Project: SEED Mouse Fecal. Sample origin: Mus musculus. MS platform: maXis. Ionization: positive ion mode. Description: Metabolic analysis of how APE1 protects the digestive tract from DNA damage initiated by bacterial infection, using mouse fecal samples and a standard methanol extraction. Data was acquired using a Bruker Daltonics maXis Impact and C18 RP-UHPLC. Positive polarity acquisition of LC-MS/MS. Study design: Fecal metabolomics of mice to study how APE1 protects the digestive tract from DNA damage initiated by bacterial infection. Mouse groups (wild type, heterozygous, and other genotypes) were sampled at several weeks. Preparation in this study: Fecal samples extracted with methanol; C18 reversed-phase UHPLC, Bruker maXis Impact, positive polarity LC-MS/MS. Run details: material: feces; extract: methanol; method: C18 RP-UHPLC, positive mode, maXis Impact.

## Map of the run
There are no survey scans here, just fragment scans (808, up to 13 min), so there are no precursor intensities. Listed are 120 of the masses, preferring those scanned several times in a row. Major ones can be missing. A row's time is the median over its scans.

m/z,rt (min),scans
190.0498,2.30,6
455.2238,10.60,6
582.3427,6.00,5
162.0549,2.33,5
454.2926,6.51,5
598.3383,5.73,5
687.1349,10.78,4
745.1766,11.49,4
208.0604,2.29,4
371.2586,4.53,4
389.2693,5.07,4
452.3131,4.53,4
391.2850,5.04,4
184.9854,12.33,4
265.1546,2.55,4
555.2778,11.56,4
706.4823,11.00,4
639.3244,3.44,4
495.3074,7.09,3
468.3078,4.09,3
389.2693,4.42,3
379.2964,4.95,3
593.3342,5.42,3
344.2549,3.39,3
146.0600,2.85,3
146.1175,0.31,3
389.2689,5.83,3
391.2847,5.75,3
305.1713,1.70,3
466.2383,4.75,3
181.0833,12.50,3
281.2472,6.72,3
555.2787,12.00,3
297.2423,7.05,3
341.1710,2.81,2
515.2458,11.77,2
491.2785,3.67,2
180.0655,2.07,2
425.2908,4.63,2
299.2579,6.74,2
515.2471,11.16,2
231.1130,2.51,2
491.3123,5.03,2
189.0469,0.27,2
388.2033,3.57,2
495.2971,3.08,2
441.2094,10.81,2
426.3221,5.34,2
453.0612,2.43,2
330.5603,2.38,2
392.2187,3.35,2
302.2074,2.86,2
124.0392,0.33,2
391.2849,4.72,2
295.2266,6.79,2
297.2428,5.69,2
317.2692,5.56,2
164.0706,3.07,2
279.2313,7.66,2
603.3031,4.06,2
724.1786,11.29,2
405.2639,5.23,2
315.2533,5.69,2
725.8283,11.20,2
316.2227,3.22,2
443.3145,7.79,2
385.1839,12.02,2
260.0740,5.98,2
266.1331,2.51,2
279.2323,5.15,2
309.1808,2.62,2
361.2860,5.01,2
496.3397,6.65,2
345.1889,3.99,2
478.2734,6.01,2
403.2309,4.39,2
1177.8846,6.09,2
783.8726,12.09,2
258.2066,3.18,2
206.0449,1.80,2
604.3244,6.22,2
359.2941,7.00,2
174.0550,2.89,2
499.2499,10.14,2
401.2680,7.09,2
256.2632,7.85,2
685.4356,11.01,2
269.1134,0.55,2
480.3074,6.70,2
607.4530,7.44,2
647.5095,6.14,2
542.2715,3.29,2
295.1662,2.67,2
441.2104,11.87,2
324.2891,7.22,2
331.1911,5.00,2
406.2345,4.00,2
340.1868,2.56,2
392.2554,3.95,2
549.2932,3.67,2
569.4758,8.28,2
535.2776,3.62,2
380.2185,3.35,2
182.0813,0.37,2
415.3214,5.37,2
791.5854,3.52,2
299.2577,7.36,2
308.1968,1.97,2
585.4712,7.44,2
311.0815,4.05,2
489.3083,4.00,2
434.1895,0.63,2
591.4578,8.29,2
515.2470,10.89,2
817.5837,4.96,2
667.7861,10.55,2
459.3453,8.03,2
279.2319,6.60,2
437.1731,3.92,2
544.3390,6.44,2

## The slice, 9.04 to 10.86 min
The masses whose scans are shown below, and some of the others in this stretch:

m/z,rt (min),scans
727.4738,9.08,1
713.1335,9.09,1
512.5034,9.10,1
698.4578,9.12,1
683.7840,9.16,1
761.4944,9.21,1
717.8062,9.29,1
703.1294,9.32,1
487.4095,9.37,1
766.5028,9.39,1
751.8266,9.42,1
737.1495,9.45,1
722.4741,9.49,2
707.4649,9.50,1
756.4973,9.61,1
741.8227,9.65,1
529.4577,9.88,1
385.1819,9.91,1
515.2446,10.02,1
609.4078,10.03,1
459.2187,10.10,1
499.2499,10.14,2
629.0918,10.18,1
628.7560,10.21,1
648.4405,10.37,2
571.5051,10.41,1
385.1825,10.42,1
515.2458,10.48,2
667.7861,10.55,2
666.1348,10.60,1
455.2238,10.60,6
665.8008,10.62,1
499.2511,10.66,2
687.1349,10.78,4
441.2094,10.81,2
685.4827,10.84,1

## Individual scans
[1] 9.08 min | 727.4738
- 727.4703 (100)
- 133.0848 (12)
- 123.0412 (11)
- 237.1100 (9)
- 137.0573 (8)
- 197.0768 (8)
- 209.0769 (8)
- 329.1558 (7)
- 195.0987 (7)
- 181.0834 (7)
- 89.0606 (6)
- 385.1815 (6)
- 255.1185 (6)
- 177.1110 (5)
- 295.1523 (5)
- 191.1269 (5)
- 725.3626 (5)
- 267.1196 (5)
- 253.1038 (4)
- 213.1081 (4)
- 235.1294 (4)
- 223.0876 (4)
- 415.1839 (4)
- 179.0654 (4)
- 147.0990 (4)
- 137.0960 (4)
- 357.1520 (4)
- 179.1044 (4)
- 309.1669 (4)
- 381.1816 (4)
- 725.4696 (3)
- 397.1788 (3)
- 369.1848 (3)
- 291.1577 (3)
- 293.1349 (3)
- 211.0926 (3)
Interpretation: Low-mass fragments fit 89.0606 C4H9O2+. Possible markers: 89.0606 (polyethylene glycol unit).

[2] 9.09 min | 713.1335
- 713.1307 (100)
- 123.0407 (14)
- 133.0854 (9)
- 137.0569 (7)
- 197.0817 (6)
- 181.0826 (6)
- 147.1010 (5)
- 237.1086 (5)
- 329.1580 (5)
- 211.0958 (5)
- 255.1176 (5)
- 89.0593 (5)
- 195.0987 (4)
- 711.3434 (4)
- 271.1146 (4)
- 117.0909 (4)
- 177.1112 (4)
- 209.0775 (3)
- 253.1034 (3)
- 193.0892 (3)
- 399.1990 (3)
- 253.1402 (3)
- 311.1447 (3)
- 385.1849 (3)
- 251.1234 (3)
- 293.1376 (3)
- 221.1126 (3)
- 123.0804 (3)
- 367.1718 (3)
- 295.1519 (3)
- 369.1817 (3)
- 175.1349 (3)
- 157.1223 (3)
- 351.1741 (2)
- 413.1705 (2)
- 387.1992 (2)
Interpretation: Low-mass fragments fit 89.0593 C4H9O2+. Possible markers: 89.0593 (polyethylene glycol unit).

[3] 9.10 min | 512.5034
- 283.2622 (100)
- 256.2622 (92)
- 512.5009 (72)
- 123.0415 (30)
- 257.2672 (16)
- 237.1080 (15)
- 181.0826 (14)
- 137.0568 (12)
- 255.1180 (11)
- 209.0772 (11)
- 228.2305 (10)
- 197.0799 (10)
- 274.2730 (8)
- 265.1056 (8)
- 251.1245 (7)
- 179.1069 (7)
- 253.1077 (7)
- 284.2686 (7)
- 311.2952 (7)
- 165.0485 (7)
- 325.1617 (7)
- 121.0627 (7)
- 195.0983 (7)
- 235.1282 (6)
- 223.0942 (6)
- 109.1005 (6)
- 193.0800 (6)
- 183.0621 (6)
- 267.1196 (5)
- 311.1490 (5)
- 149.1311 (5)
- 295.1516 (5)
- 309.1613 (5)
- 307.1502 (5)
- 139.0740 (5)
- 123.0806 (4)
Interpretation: Ion formula probably C32H66NO3+. Estimated probability 0.65.
Peak assignments:
109.1005 C8H13+
123.0806 C8H11O+
256.2622 C16H34NO+
274.2730 C16H36NO2+
283.2622 C18H35O2+
311.2952 C20H39O2+
512.5009 C32H66NO3+ (precursor)

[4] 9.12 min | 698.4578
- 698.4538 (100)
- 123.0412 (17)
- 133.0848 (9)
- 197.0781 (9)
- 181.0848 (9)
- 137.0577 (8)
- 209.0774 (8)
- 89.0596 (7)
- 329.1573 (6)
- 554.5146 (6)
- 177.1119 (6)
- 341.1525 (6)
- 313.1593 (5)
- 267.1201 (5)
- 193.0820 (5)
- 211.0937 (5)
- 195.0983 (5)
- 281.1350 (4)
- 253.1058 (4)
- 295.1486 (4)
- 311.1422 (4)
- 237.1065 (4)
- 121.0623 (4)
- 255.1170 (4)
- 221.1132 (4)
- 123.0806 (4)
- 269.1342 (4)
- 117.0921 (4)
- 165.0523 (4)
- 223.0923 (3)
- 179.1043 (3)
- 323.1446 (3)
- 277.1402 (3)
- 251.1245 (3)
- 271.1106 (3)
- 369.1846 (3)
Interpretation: Low-mass fragments fit 123.0806 C8H11O+, 89.0596 C4H9O2+. Possible markers: 89.0596 (polyethylene glycol unit).

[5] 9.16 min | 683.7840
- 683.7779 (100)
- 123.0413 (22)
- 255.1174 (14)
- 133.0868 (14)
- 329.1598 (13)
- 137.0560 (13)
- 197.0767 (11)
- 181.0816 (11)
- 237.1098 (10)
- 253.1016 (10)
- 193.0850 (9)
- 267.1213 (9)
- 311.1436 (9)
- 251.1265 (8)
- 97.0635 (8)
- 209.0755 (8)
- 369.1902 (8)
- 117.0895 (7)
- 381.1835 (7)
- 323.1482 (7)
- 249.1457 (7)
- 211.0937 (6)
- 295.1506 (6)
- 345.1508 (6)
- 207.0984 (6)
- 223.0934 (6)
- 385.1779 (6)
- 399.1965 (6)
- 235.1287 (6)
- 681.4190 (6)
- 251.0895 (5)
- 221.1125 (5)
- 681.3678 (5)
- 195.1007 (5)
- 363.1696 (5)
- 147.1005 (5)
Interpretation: Low-mass fragments fit 133.0868 C6H13O3+. Possible markers: 133.0868 (polyethylene glycol unit).

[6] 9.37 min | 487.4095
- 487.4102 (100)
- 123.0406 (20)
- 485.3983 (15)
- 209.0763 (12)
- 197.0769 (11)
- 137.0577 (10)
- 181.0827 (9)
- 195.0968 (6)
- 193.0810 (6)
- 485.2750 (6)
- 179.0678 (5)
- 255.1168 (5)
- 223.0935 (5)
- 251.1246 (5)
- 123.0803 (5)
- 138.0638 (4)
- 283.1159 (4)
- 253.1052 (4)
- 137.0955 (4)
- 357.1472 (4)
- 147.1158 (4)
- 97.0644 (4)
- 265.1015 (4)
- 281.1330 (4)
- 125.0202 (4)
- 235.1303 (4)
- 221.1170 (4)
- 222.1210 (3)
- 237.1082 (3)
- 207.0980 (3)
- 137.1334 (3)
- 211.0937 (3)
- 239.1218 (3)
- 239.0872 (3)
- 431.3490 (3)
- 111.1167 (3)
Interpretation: Low-mass fragments fit 137.1334 C10H17+, 111.1167 C8H15+.

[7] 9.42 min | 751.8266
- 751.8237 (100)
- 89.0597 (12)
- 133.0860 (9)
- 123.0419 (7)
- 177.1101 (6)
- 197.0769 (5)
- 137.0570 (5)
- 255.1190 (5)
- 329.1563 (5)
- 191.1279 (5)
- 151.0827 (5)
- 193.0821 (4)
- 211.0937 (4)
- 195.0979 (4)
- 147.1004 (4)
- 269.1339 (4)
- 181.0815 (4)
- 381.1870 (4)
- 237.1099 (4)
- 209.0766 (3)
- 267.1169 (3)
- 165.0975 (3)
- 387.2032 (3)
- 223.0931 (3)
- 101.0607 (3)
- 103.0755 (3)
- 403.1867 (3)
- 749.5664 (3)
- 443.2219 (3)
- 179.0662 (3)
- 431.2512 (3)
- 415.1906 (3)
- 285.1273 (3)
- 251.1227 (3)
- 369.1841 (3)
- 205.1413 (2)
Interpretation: Low-mass fragments fit 133.0860 C6H13O3+, 103.0755 C5H11O2+, 89.0597 C4H9O2+. Possible markers: 133.0860 (polyethylene glycol unit), 89.0597 (polyethylene glycol unit).

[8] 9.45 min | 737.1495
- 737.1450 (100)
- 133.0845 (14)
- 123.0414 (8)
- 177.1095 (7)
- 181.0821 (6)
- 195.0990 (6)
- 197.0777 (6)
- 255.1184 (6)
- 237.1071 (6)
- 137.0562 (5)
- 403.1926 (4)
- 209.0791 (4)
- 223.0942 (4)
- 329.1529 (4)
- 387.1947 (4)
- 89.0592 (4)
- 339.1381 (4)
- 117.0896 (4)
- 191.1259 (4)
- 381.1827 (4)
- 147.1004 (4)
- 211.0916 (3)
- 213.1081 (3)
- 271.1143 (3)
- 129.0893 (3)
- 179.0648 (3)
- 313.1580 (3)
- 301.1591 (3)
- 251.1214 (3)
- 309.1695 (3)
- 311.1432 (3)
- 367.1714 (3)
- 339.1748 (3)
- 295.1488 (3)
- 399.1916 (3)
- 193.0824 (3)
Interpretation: Low-mass fragments fit 89.0592 C4H9O2+. Possible markers: 89.0592 (polyethylene glycol unit).

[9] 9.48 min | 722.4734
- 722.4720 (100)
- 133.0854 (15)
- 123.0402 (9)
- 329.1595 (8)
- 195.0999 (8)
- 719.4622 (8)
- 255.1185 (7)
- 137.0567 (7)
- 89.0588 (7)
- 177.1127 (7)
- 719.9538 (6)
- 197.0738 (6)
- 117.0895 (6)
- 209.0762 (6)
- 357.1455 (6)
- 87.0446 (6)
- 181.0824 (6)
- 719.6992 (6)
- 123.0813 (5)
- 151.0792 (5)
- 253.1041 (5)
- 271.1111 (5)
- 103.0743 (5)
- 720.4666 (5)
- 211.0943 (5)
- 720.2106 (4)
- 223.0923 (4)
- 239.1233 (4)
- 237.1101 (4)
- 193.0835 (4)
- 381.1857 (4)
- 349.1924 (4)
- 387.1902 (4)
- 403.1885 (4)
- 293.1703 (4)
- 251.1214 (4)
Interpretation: Low-mass fragments fit 123.0813 C8H11O+, 89.0588 C4H9O2+, 87.0446 C4H7O2+. Possible markers: 89.0588 (polyethylene glycol unit).

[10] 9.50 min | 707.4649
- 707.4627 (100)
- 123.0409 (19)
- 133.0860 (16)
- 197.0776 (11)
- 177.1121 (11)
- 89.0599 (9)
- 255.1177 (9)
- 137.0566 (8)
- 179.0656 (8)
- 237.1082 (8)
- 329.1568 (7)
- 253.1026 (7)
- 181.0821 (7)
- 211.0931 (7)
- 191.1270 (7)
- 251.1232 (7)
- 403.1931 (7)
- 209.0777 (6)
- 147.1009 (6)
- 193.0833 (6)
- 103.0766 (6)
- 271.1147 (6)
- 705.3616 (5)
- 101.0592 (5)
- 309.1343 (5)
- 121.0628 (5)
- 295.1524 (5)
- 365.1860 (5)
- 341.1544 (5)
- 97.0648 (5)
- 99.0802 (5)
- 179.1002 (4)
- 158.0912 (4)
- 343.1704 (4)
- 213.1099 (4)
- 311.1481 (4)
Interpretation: Low-mass fragments fit 133.0860 C6H13O3+, 89.0599 C4H9O2+. Possible markers: 133.0860 (polyethylene glycol unit), 89.0599 (polyethylene glycol unit).

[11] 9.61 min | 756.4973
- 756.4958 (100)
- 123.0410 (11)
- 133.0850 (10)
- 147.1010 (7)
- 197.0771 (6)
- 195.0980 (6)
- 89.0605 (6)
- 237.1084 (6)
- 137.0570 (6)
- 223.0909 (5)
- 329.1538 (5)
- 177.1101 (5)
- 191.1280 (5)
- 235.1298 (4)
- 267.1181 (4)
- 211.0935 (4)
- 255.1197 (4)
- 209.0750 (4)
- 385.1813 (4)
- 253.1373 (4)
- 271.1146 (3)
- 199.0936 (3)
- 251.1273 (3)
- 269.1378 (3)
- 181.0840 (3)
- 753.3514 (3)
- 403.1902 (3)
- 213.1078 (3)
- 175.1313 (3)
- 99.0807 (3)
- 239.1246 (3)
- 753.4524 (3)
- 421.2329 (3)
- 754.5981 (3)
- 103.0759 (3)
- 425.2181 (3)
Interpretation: Low-mass fragments fit 103.0759 C5H11O2+, 99.0807 C6H11O+, 89.0605 C4H9O2+. Possible markers: 89.0605 (polyethylene glycol unit).

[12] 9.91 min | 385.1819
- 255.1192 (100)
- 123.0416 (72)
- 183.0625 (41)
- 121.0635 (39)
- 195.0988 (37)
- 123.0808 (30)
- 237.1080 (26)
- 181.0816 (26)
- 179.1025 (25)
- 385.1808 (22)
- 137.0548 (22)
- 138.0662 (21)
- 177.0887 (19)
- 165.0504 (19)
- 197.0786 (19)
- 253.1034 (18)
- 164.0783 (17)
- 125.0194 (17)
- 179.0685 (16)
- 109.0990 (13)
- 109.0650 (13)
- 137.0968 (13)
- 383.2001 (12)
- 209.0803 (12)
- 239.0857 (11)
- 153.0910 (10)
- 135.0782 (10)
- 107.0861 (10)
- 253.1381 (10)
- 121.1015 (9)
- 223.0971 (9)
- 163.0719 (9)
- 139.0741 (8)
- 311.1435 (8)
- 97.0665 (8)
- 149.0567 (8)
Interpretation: Ion formula probably C17H30NaO8+. Estimated probability 0.60.
Peak assignments:
107.0861 C8H11+
109.0650 C7H9O+
121.1015 C9H13+
123.0416 C5H8NaO2+
123.0808 C8H11O+
135.0782 C7H12NaO+
137.0968 C9H13O+
149.0567 C7H10NaO2+
153.0910 C9H13O2+
177.0887 C9H14NaO2+
179.0685 C8H12NaO3+
183.0625 C7H12NaO4+
195.0988 C9H16NaO3+
197.0786 C8H14NaO4+
209.0803 C11H13O4+
253.1034 C11H18NaO5+
255.1192 C11H20NaO5+
385.1808 C17H30NaO8+ (precursor)

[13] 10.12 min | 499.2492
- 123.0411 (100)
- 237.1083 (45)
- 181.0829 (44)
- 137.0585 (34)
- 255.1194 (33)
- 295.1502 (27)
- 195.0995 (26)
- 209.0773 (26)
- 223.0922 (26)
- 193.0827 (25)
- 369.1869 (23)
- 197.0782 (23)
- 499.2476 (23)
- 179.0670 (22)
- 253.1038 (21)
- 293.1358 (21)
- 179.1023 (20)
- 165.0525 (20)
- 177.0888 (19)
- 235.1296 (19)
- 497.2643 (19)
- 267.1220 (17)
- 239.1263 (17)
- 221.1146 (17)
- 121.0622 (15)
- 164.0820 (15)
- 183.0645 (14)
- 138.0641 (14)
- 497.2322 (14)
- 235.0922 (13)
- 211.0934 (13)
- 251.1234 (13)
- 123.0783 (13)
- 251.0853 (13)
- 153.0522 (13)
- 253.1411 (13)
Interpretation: Ion formula probably C23H40NaO10+. This scan alone may not settle the call. Estimated probability 0.69.
Peak assignments:
121.0622 C6H10NaO+
123.0411 C5H8NaO2+
123.0783 C6H12NaO+
153.0522 C6H10NaO3+
165.0525 C7H10NaO3+
177.0888 C9H14NaO2+
179.0670 C8H12NaO3+
181.0829 C8H14NaO3+
183.0645 C9H11O4+
193.0827 C9H14NaO3+
195.0995 C9H16NaO3+
197.0782 C8H14NaO4+
209.0773 C9H14NaO4+
211.0934 C9H16NaO4+
221.1146 C11H18NaO3+
235.1296 C12H20NaO3+
239.1263 C11H20NaO4+
253.1038 C11H18NaO5+
253.1411 C12H22NaO4+
255.1194 C11H20NaO5+
267.1220 C14H19O5+
293.1358 C14H22NaO5+
295.1502 C14H24NaO5+
369.1869 C17H30NaO7+
499.2476 C23H40NaO10+ (precursor)

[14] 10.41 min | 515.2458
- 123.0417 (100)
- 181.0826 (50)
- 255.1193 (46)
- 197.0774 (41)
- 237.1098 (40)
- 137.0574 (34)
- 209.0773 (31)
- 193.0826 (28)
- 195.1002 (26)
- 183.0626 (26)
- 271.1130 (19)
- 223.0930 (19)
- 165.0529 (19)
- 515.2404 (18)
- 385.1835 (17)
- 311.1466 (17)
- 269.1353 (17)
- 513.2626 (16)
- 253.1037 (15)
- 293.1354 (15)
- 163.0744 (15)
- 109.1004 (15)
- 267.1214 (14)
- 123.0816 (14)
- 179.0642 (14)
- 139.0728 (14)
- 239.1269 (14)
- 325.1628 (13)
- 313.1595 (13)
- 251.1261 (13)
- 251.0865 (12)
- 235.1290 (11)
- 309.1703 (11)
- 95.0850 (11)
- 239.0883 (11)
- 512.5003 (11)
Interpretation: Ion formula probably C21H35N6O9+. This spectrum alone may not be enough to confirm it. Estimated probability 0.79.
Peak assignments:
95.0850 C7H11+
109.1004 C8H13+
163.0744 C8H9N3O+•
195.1002 C9H13N3O2+•
237.1098 C9H13N6O2+
239.1269 C13H19O4+
251.1261 C10H15N6O2+
385.1835 C15H25N6O6+
515.2404 C21H35N6O9+ (precursor)

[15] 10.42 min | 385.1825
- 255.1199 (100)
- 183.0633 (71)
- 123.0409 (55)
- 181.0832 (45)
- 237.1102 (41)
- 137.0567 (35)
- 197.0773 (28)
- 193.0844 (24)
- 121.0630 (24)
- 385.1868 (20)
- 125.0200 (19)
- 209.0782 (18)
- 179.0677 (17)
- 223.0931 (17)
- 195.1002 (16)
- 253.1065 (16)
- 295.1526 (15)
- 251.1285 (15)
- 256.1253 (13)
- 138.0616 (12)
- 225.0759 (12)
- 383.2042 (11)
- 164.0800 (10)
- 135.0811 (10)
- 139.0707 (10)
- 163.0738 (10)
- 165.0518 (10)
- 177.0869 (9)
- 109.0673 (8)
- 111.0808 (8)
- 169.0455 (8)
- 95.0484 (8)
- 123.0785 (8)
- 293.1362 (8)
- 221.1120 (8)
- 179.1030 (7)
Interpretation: Ion formula probably C17H30NaO8+. Estimated probability 0.60.
Peak assignments:
95.0484 C6H7O+
111.0808 C7H11O+
121.0630 C6H10NaO+
123.0409 C5H8NaO2+
123.0785 C6H12NaO+
125.0200 C4H6NaO3+
135.0811 C9H11O+
137.0567 C6H10NaO2+
163.0738 C8H12NaO2+
165.0518 C7H10NaO3+
179.0677 C8H12NaO3+
181.0832 C8H14NaO3+
183.0633 C7H12NaO4+
193.0844 C9H14NaO3+
195.1002 C9H16NaO3+
197.0773 C8H14NaO4+
209.0782 C9H14NaO4+
223.0931 C10H16NaO4+
237.1102 C11H18NaO4+
251.1285 C14H19O4+
255.1199 C11H20NaO5+
293.1362 C14H22NaO5+ (C3H8O3 lost)
385.1868 C17H30NaO8+ (precursor)

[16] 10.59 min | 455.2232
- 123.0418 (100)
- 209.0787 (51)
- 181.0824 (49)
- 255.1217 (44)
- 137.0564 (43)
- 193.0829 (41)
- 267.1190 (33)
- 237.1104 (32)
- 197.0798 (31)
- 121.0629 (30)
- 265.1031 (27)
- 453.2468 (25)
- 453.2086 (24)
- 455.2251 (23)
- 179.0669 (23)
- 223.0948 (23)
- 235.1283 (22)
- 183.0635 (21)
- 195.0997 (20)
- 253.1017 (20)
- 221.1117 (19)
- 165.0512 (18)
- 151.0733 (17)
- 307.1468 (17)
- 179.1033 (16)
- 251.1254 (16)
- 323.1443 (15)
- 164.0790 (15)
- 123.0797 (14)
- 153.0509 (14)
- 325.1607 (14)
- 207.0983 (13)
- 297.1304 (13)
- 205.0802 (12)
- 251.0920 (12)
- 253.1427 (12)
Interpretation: C21H36NaO9+; most likely C21H36O9 as [M+Na]+. No structure assigned. Estimated probability 0.81.
Peak assignments:
121.0629 C6H10NaO+
123.0418 C5H8NaO2+
123.0797 C8H11O+
137.0564 C6H10NaO2+
151.0733 C7H12NaO2+
179.0669 C8H12NaO3+
179.1033 C9H16NaO2+
183.0635 C7H12NaO4+
193.0829 C9H14NaO3+
195.0997 C9H16NaO3+
197.0798 C10H13O4+
207.0983 C10H16NaO3+
209.0787 C9H14NaO4+
223.0948 C10H16NaO4+
237.1104 C11H18NaO4+
251.1254 C12H20NaO4+
253.1427 C14H21O4+
267.1190 C12H20NaO5+
297.1304 C13H22NaO6+
325.1607 C15H26NaO6+
455.2251 C21H36NaO9+ (precursor)

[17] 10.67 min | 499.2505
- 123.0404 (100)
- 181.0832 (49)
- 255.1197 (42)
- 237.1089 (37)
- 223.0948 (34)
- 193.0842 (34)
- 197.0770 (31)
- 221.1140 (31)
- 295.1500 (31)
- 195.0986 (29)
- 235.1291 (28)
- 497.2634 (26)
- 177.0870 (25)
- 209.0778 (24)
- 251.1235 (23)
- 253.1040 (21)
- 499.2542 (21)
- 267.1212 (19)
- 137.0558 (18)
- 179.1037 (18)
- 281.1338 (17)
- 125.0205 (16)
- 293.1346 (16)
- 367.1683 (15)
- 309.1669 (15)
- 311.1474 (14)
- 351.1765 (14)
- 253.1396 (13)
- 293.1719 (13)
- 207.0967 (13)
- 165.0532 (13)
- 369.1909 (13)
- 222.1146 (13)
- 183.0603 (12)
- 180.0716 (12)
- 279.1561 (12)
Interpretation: Ion formula probably C23H40NaO10+. This scan alone may not settle the call. Estimated probability 0.71.
Peak assignments:
125.0205 C4H6NaO3+
165.0532 C7H10NaO3+
179.1037 C9H16NaO2+
181.0832 C8H14NaO3+
193.0842 C9H14NaO3+
195.0986 C9H16NaO3+
209.0778 C9H14NaO4+
221.1140 C11H18NaO3+
223.0948 C10H16NaO4+
237.1089 C11H18NaO4+
253.1040 C11H18NaO5+
255.1197 C11H20NaO5+
279.1561 C14H24NaO4+
293.1346 C14H22NaO5+
293.1719 C15H26NaO4+
295.1500 C14H24NaO5+
309.1669 C15H26NaO5+
351.1765 C17H28NaO6+
369.1909 C19H29O7+
499.2542 C23H40NaO10+ (precursor)

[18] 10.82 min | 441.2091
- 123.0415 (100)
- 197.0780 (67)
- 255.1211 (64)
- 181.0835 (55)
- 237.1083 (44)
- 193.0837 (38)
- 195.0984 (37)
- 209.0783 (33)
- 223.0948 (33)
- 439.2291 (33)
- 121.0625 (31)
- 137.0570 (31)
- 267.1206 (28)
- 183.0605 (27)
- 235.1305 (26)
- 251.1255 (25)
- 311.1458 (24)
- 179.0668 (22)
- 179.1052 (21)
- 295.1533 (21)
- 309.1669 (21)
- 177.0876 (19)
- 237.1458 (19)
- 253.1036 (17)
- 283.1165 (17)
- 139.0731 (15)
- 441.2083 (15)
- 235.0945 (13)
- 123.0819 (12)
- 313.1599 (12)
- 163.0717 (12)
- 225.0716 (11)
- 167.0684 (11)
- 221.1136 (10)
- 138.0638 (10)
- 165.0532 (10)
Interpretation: Ion formula probably C20H34NaO9+. This scan alone may not settle the call. Estimated probability 0.69.
Peak assignments:
121.0625 C6H10NaO+
123.0415 C5H8NaO2+
137.0570 C6H10NaO2+
139.0731 C6H12NaO2+
165.0532 C7H10NaO3+
167.0684 C7H12NaO3+
179.1052 C9H16NaO2+
181.0835 C8H14NaO3+
193.0837 C9H14NaO3+
195.0984 C9H16NaO3+
197.0780 C8H14NaO4+
209.0783 C9H14NaO4+
223.0948 C10H16NaO4+
235.0945 C11H16NaO4+
235.1305 C12H20NaO3+
237.1458 C12H22NaO3+
251.1255 C12H20NaO4+
253.1036 C11H18NaO5+
255.1211 C11H20NaO5+
267.1206 C12H20NaO5+
309.1669 C15H26NaO5+
311.1458 C14H24NaO6+
441.2083 C20H34NaO9+ (precursor)

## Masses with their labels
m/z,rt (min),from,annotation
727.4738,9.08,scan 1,unassigned
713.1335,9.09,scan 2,unassigned
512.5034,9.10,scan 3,tentatively C32H66NO3+
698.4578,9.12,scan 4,unassigned
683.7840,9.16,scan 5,unassigned
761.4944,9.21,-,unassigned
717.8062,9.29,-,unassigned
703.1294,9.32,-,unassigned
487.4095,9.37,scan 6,unassigned
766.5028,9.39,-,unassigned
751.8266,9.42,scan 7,unassigned
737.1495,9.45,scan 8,unassigned
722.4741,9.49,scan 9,unassigned
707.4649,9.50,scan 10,unassigned
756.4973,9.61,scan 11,unassigned
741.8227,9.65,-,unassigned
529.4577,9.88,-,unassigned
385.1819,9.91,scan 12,tentatively C17H30NaO8+
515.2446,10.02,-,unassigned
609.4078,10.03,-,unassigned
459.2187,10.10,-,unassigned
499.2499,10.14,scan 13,tentatively C23H40NaO10+
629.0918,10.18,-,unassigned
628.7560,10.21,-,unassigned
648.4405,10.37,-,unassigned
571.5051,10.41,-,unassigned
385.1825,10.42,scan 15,tentatively C17H30NaO8+
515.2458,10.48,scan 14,tentatively C21H35N6O9+
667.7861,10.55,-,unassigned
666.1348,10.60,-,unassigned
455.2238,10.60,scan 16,probably C21H36O9 [M+Na]+
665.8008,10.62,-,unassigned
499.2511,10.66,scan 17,tentatively C23H40NaO10+
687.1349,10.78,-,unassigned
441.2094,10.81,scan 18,tentatively C20H34NaO9+
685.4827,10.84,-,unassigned